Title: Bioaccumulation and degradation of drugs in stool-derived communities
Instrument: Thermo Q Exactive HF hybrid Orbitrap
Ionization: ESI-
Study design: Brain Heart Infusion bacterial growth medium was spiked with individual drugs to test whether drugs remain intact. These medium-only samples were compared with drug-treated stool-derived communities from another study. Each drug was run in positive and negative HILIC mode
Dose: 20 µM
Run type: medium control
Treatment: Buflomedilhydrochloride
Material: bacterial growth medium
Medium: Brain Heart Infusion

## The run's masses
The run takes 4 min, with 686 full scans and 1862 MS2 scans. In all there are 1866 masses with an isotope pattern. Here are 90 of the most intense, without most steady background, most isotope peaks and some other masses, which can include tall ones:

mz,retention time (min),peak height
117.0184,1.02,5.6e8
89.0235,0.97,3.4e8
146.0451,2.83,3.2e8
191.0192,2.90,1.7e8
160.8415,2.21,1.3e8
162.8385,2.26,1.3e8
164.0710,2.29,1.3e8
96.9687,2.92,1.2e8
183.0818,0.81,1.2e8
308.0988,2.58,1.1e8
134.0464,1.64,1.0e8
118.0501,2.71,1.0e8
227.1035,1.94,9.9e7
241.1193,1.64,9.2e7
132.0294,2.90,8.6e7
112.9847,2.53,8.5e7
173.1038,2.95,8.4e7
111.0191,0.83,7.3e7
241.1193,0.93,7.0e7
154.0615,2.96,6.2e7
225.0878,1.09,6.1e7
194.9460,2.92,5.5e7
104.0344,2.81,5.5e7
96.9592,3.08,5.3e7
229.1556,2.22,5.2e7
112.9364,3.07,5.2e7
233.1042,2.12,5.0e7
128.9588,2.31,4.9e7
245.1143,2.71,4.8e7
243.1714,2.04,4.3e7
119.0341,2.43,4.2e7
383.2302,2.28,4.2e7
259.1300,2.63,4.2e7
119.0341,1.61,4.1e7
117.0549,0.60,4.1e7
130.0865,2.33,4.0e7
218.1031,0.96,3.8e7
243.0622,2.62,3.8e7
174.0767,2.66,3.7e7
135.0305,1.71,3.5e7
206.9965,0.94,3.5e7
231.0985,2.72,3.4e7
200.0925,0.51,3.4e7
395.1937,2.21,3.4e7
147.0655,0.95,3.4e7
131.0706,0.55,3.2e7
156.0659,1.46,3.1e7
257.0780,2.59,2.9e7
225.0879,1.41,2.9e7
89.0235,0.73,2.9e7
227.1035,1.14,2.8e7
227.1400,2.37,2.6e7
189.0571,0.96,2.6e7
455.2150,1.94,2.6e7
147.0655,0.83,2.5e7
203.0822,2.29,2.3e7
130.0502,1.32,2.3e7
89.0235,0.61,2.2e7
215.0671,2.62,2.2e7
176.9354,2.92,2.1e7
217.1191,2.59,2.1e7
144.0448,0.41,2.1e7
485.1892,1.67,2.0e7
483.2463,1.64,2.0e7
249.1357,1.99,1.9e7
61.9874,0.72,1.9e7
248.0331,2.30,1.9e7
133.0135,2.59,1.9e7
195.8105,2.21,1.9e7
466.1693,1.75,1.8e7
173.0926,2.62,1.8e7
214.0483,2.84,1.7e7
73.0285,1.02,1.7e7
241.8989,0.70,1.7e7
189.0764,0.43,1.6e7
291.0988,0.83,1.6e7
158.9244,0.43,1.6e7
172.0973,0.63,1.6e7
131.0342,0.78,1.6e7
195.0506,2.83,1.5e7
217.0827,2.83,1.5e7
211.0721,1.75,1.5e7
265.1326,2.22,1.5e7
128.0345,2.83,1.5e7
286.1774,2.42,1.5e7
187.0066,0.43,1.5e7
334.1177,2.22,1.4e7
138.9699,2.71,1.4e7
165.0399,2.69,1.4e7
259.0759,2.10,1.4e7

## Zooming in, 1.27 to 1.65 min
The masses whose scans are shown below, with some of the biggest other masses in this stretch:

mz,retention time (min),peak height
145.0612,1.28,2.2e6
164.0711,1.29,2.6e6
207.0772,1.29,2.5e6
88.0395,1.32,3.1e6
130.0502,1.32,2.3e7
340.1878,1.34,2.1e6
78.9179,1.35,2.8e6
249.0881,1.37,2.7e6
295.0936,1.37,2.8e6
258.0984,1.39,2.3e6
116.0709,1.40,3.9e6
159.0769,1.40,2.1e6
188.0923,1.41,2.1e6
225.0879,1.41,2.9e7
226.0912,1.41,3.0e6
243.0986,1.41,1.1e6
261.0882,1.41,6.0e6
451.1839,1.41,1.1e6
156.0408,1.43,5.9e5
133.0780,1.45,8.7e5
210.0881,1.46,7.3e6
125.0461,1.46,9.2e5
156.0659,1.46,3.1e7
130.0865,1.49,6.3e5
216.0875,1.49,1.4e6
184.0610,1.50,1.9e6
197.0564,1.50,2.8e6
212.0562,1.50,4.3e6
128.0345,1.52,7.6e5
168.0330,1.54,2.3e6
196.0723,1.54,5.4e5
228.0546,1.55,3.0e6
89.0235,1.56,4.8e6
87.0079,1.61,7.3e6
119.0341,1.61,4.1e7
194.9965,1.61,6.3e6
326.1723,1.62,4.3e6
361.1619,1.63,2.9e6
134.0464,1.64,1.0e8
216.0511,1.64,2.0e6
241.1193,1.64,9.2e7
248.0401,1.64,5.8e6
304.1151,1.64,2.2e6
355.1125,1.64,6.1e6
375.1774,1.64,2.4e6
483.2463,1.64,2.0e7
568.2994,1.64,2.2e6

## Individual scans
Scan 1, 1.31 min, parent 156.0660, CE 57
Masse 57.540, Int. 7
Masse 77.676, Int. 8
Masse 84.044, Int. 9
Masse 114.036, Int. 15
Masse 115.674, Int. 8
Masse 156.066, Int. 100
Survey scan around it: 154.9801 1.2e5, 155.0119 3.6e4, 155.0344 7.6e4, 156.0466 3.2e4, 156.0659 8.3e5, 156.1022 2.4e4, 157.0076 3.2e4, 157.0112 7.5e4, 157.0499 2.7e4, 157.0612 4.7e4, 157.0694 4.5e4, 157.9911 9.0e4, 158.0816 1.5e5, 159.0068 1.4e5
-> Best ion formula, uncertain: C7H10NO3-.

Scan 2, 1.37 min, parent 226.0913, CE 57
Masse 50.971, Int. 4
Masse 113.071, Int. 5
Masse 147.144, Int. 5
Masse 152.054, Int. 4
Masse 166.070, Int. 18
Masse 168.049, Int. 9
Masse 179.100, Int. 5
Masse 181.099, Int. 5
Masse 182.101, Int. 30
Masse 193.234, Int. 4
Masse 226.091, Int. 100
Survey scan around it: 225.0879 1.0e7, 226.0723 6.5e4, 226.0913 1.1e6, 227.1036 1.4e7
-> Best ion formula, uncertain: C10H13N2O4-. What was isolated is the M+1 isotope of that ion.

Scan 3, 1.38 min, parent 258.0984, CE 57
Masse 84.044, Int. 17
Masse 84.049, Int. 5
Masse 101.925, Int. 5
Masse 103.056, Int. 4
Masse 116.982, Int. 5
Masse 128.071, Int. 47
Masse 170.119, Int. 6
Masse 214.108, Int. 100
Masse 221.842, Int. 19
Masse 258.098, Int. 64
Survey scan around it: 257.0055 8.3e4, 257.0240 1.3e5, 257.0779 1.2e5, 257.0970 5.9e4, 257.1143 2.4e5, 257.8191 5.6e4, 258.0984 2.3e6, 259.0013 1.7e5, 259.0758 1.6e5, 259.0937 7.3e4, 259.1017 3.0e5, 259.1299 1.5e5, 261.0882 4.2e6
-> Best ion formula, uncertain: C11H16NO6-.
Peak formulas, by exact mass: 84.044: C4H6NO- (loss of C7H10O5) | 116.982: C3HO5- (loss of C8H15NO) | 128.071: C6H10NO2- (loss of C5H6O4) | 170.119: C9H16NO2- (loss of C2O4) | 214.108: C10H16NO4- (loss of CO2) | 258.098: C11H16NO6- precursor
Structure candidates for C11H17NO6 [M-H]-, most likely first: 2-(oxane-2-carbonylamino)pentanedioic acid, O=C(O)CCC(NC(=O)C1CCCCO1)C(=O)O 0.05 | O=C(O)CCC(C(=O)O)N1CCCCC1C(=O)O (in silico) 0.04 | 2-[(2-methyloxolane-2-carbonyl)amino]pentanedioic acid, CC1(C(=O)NC(CCC(=O)O)C(=O)O)CCCO1 0.04 | not listed 0.87

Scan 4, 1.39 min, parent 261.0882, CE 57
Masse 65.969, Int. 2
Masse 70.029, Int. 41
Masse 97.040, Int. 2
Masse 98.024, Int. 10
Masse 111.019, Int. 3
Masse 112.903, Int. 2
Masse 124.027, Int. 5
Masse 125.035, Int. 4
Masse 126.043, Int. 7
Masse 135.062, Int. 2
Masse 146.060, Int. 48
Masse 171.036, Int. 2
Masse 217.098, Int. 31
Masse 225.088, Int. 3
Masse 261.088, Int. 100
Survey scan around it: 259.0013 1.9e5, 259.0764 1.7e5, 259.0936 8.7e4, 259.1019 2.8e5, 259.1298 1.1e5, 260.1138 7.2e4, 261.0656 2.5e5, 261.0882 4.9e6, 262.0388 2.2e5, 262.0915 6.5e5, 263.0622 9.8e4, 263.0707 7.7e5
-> Tentatively O=C(O)CC1NC(=O)C(Cc2ccccc2)NC1=O or a related isomer (C13H14N2O4, [M-H]-). Class: Carboxylic acids and derivatives.
Peak formulas, by exact mass: 70.029: C3H4NO- (loss of C10H9NO3) | 97.040: C4H5N2O- (loss of C9H8O3) | 98.024: C4H4NO2- (loss of C9H9NO2) | 111.019: C4H3N2O2- (loss of C9H10O2) | 125.035: C5H5N2O2- (loss of C8H8O2) | 146.060: C9H8NO- (loss of C4H5NO3) | 217.098: C12H13N2O2- (loss of CO2) | 261.088: C13H13N2O4- precursor

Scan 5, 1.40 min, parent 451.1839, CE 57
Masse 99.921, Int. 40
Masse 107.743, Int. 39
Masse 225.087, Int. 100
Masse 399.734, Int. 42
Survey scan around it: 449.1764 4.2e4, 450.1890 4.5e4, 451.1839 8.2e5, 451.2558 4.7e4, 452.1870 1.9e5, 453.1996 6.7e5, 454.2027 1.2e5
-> Best ion formula, uncertain: C20H27N4O8-. This ion alone may not settle the call. Much of the strong signal is not assigned to this ion.

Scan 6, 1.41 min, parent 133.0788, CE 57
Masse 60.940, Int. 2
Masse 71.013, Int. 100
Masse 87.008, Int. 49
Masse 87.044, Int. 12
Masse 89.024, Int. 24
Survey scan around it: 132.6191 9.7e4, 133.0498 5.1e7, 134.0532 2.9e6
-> No annotation. The spectrum may be mixed.

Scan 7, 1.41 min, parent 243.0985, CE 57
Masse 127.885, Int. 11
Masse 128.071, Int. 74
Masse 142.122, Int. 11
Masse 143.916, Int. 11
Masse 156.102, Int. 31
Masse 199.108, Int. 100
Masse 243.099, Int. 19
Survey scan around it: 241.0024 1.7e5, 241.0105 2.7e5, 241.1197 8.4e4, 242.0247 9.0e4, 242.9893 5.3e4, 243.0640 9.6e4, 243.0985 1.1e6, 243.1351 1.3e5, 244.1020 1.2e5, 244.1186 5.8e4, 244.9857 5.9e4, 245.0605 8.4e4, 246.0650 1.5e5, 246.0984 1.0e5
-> Best ion formula, uncertain: C10H15N2O5-. Class: Carboxylic acids and derivatives.
Peak formulas, by exact mass: 128.071: C6H10NO2- (loss of C4H5NO3) | 156.102: C8H14NO2- (loss of C2HNO3) | 199.108: C9H15N2O3- (loss of CO2) | 243.099: C10H15N2O5- precursor

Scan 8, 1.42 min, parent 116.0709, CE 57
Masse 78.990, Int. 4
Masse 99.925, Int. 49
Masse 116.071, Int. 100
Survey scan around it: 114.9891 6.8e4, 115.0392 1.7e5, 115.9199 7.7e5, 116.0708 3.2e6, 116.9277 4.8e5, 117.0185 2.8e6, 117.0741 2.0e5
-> Ion formula C5H10NO2-; adduct and structure open. This scan alone may not settle the call.

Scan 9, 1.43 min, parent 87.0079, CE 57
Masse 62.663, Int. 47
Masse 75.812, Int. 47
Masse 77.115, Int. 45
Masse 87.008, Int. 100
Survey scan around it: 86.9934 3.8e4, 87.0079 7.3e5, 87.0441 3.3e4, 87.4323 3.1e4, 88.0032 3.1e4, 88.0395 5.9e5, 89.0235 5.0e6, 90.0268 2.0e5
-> Ion formula C3H3O3-; adduct and structure open. Possibly formed in the source. Much of the strong signal is not assigned to this ion.

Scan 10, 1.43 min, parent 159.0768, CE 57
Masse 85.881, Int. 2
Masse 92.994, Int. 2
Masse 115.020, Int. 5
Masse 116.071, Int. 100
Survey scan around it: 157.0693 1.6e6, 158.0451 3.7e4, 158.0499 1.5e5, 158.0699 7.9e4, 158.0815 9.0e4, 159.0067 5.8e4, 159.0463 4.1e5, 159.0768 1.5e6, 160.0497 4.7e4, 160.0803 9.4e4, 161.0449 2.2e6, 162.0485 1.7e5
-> Tentatively N-carbamoyl-valine, CC(C)C(NC(N)=O)C(=O)O (C6H12N2O3, [M-H]-).
Peak formulas, by exact mass: 116.071: C5H10NO2- (loss of HNCO)
Structure candidates for C6H12N2O3 [M-H]-, most likely first: N-carbamoyl-valine, CC(C)C(NC(N)=O)C(=O)O 0.62 | not listed 0.38

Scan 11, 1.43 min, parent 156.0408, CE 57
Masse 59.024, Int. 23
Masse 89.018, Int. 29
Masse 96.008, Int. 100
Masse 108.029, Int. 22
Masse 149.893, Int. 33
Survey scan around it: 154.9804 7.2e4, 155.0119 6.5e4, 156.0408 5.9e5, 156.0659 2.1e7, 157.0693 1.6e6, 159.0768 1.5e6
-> Best ion formula, uncertain: C5H6N3O3-. The spectrum may be mixed.
Peak formulas, by exact mass: 96.008: C4H2NO2- (loss of CH4N2O)
Structure candidates for C5H7N3O3 [M-H]-, most likely first: N#CCC(NC(N)=O)C(=O)O (in silico) 0.12 | (3,5-dioxopyrrolidin-2-yl)urea, NC(=O)NC1NC(=O)CC1=O 0.05 | not listed 0.83

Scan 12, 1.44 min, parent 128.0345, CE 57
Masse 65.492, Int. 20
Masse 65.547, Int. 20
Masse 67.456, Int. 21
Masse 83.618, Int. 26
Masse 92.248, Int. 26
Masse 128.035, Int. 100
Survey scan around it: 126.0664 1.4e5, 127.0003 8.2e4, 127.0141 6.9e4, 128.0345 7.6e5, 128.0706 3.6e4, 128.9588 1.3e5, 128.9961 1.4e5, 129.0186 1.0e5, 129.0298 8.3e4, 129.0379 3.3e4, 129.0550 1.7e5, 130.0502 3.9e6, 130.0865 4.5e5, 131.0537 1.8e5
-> Best ion formula, uncertain: C5H6NO3-. This scan alone may not settle the call. Much of the strong signal is not assigned to this ion.

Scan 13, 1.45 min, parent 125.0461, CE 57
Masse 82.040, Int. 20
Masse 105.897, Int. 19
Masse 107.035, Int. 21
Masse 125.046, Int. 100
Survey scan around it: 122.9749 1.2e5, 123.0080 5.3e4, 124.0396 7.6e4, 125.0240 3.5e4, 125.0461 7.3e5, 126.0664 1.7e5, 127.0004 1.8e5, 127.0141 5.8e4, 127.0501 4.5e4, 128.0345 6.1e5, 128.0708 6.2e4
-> Ion C4H5N4O-, likely [M-H]- of C4H6N4O; structure open.
Peak formulas, by exact mass: 82.040: C3H4N3- (loss of HNCO) | 107.035: C4H3N4- (loss of H2O) | 125.046: C4H5N4O- precursor
Structure candidates for C4H6N4O [M-H]-, most likely first: 5-Aminoimidazole-4-carboxamide, NC(=O)c1nc[nH]c1N 0.48 | 5-amino-1H-pyrazole-4-carboxamide, NC(=O)c1cn[nH]c1N 0.03 | not listed 0.49

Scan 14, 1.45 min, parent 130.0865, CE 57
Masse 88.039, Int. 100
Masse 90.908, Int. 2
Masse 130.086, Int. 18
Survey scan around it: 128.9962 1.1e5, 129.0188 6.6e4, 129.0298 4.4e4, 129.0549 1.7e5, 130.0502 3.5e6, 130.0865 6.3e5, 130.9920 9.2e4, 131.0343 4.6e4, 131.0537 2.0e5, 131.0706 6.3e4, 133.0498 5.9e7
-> Ion C6H12NO2-, likely [M-H]- of C6H13NO2; structure open. This scan alone may not settle the call. The spectrum may be mixed.
Peak formulas, by exact mass: 88.039: C3H6NO2- (loss of C3H6) | 130.086: C6H12NO2- precursor

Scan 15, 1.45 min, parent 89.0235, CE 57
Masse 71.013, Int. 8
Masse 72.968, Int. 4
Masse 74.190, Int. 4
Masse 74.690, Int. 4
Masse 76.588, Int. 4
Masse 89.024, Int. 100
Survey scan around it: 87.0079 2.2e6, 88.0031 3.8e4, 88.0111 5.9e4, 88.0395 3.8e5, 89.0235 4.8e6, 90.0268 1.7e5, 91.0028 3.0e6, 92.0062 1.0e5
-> Ion formula C3H5O3-; adduct and structure open. This scan alone may not settle the call.

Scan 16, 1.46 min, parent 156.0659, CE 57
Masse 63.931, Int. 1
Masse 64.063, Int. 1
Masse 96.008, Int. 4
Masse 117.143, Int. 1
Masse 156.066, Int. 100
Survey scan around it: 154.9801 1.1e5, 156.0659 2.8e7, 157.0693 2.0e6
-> Ion C7H10NO3-, likely [M-H]- of C7H11NO3; structure open.

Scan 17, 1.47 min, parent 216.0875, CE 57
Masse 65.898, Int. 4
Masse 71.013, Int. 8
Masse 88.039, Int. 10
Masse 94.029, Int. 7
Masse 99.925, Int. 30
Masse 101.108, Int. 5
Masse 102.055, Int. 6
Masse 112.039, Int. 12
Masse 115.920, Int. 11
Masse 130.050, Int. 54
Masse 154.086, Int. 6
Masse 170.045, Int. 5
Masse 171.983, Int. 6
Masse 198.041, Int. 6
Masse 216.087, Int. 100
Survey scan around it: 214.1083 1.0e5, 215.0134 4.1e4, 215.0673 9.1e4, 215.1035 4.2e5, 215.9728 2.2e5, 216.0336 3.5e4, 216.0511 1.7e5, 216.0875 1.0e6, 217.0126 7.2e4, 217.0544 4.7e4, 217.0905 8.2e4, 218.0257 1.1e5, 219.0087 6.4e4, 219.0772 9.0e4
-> Best ion formula, uncertain: C9H14NO5-.
Peak formulas, by exact mass: 71.013: C3H3O2- (loss of C6H11NO3) | 88.039: C3H6NO2- (loss of C6H8O3) | 94.029: C5H4NO- (loss of C4H10O4) | 102.055: C4H8NO2- (loss of C5H6O3) | 112.039: C5H6NO2- (loss of C4H8O3) | 130.050: C5H8NO3- (loss of C4H6O2) | 154.086: C8H12NO2- (loss of CH2O3) | 170.045: C7H8NO4- (loss of C2H6O) | 216.087: C9H14NO5- precursor

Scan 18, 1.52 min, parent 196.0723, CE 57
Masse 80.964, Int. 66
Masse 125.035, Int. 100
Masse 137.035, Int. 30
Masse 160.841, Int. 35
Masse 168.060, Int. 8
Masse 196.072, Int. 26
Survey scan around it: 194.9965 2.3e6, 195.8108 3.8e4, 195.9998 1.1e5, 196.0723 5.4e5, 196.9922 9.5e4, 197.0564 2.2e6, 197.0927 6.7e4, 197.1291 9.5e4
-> Ion C8H10N3O3-, likely [M-H]- of C8H11N3O3; structure open.
Peak formulas, by exact mass: 125.035: C5H5N2O2- (loss of C3H5NO) | 137.035: C6H5N2O2- (loss of C2H5NO) | 196.072: C8H10N3O3- precursor

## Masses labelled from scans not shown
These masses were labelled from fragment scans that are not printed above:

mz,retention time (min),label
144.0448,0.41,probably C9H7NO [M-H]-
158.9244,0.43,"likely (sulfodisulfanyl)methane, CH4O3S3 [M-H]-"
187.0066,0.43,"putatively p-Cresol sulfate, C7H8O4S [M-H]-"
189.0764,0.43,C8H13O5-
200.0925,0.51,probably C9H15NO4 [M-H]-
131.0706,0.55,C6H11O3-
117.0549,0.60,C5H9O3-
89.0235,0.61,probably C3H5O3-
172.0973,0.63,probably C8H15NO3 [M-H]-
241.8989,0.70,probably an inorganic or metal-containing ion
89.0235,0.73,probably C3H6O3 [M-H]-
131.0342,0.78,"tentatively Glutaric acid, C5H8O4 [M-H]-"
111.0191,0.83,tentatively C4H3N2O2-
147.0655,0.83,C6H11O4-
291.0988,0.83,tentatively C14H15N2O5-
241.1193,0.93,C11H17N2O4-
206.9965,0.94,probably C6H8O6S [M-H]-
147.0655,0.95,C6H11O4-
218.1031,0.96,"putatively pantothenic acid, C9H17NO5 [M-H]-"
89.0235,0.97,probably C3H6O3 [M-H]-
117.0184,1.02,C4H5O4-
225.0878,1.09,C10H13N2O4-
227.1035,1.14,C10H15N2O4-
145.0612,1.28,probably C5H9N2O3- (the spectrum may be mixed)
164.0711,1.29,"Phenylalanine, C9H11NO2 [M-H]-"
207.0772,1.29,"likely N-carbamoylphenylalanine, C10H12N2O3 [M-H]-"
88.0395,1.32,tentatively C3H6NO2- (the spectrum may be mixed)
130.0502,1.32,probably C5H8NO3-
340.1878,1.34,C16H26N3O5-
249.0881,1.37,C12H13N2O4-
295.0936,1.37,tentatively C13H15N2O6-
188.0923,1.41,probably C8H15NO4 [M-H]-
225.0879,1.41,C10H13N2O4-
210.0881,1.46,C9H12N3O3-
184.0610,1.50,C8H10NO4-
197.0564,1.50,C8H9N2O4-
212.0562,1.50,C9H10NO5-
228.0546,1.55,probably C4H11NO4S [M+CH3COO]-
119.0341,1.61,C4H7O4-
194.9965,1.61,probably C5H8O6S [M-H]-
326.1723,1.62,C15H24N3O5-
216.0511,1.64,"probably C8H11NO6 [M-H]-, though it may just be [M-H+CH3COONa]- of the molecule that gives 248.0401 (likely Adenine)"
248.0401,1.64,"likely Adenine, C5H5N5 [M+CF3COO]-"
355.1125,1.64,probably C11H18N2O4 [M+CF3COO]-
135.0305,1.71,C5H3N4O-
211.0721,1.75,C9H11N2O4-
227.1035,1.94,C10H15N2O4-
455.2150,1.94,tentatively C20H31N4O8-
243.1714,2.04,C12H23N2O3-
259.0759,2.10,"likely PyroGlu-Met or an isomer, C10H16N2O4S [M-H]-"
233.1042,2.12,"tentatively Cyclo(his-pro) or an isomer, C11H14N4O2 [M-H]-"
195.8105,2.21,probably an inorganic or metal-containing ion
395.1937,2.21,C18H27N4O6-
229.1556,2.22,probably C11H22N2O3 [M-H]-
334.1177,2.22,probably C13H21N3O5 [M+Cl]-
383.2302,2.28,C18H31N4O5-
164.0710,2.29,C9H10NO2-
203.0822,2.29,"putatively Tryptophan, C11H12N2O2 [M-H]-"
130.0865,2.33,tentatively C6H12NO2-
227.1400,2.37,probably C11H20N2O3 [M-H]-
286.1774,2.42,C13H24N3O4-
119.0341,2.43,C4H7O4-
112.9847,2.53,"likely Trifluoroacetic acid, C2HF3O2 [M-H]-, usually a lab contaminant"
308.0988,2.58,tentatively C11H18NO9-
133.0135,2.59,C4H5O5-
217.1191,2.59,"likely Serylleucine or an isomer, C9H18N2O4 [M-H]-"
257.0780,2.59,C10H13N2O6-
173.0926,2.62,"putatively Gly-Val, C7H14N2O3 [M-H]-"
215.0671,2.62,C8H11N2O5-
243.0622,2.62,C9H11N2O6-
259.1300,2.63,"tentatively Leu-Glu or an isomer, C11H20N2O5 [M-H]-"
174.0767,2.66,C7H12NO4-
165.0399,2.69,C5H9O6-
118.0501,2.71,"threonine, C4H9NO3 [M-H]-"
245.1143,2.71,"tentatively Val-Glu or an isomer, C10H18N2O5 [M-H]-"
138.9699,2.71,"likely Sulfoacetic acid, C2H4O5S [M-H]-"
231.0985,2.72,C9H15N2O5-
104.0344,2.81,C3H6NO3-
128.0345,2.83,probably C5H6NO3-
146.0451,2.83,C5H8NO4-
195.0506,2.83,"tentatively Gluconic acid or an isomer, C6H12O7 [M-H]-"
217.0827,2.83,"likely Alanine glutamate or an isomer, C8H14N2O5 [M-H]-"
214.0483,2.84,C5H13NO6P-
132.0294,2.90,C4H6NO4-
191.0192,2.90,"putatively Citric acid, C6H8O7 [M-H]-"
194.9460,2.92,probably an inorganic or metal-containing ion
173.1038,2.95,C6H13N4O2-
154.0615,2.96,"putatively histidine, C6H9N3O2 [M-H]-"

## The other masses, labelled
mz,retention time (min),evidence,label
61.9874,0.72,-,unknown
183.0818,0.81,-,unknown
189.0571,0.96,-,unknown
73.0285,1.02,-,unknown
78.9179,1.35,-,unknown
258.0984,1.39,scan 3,tentatively C11H16NO6-
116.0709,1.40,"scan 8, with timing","C5H10NO2-, probably an in-source fragment of the molecule that gives 159.0769 (tentatively N-carbamoyl-valine)"
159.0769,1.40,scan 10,"tentatively N-carbamoyl-valine, C6H12N2O3 [M-H]-"
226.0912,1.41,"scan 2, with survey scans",probably an isotope peak of 225.0879
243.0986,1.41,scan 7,tentatively C10H15N2O5-
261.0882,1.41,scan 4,"tentatively O=C(O)CC1NC(=O)C(Cc2ccccc2)NC1=O or an isomer, C13H14N2O4 [M-H]-"
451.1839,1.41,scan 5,tentatively C20H27N4O8- (the spectrum may be mixed)
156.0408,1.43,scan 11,tentatively C5H6N3O3- (the spectrum may be mixed)
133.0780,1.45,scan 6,unknown
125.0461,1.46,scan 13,probably C4H6N4O [M-H]-
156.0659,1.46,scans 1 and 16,probably C7H11NO3 [M-H]-
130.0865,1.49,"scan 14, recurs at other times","probably C6H13NO2 [M-H]- (the spectrum may be mixed) (perhaps background, or a peak's tail)"
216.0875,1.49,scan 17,tentatively C9H14NO5-
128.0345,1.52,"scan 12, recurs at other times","tentatively C5H6NO3- (the spectrum may be mixed) (perhaps background, or a peak's tail)"
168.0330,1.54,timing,probably [M-H]- of the molecule that gives 228.0546 (C4H11NO4S)
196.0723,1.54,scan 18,probably C8H11N3O3 [M-H]-
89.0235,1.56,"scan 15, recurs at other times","probably C3H5O3- (perhaps background, or a peak's tail)"
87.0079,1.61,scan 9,probably C3H3O3- (the spectrum may be mixed)
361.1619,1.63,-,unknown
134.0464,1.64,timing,probably [M-H]- of the molecule that gives 248.0401 (likely Adenine)
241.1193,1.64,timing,probably [M-H]- of the molecule that gives 355.1125 (C11H18N2O4)
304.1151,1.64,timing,probably [M+NO3]- of the molecule that gives 355.1125 (C11H18N2O4)
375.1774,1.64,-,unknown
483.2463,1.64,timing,probably [2M-H]- of the molecule that gives 355.1125 (C11H18N2O4)
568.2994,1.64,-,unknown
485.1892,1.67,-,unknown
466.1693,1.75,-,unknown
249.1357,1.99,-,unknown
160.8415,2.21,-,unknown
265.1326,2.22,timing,probably [M+Cl]- of the molecule that gives 229.1556 (C11H22N2O3)
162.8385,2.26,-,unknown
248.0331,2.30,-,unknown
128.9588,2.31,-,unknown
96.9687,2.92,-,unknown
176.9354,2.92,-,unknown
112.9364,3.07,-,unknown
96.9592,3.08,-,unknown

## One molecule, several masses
- At 1.40 min, 2 masses probably come from one molecule, tentatively N-carbamoyl-valine (C6H12N2O3): 159.0769 [M-H]- and 116.0709 fragment.
- At 1.55 min, 2 masses probably come from one molecule, C4H11NO4S: 228.0546 [M+CH3COO]- and 168.0330 [M-H]-.
- At 1.64 min, 2 masses probably come from one molecule, likely Adenine (C5H5N5): 248.0401 [M+CF3COO]- and 134.0464 [M-H]-.
- At 1.64 min, 4 masses probably come from one molecule, C11H18N2O4: 355.1125 [M+CF3COO]-, 241.1193 [M-H]-, 304.1151 [M+NO3]- and 483.2463 [2M-H]-.
- At 2.22 min, 2 masses probably come from one molecule, C11H22N2O3: 229.1556 [M-H]- and 265.1326 [M+Cl]-.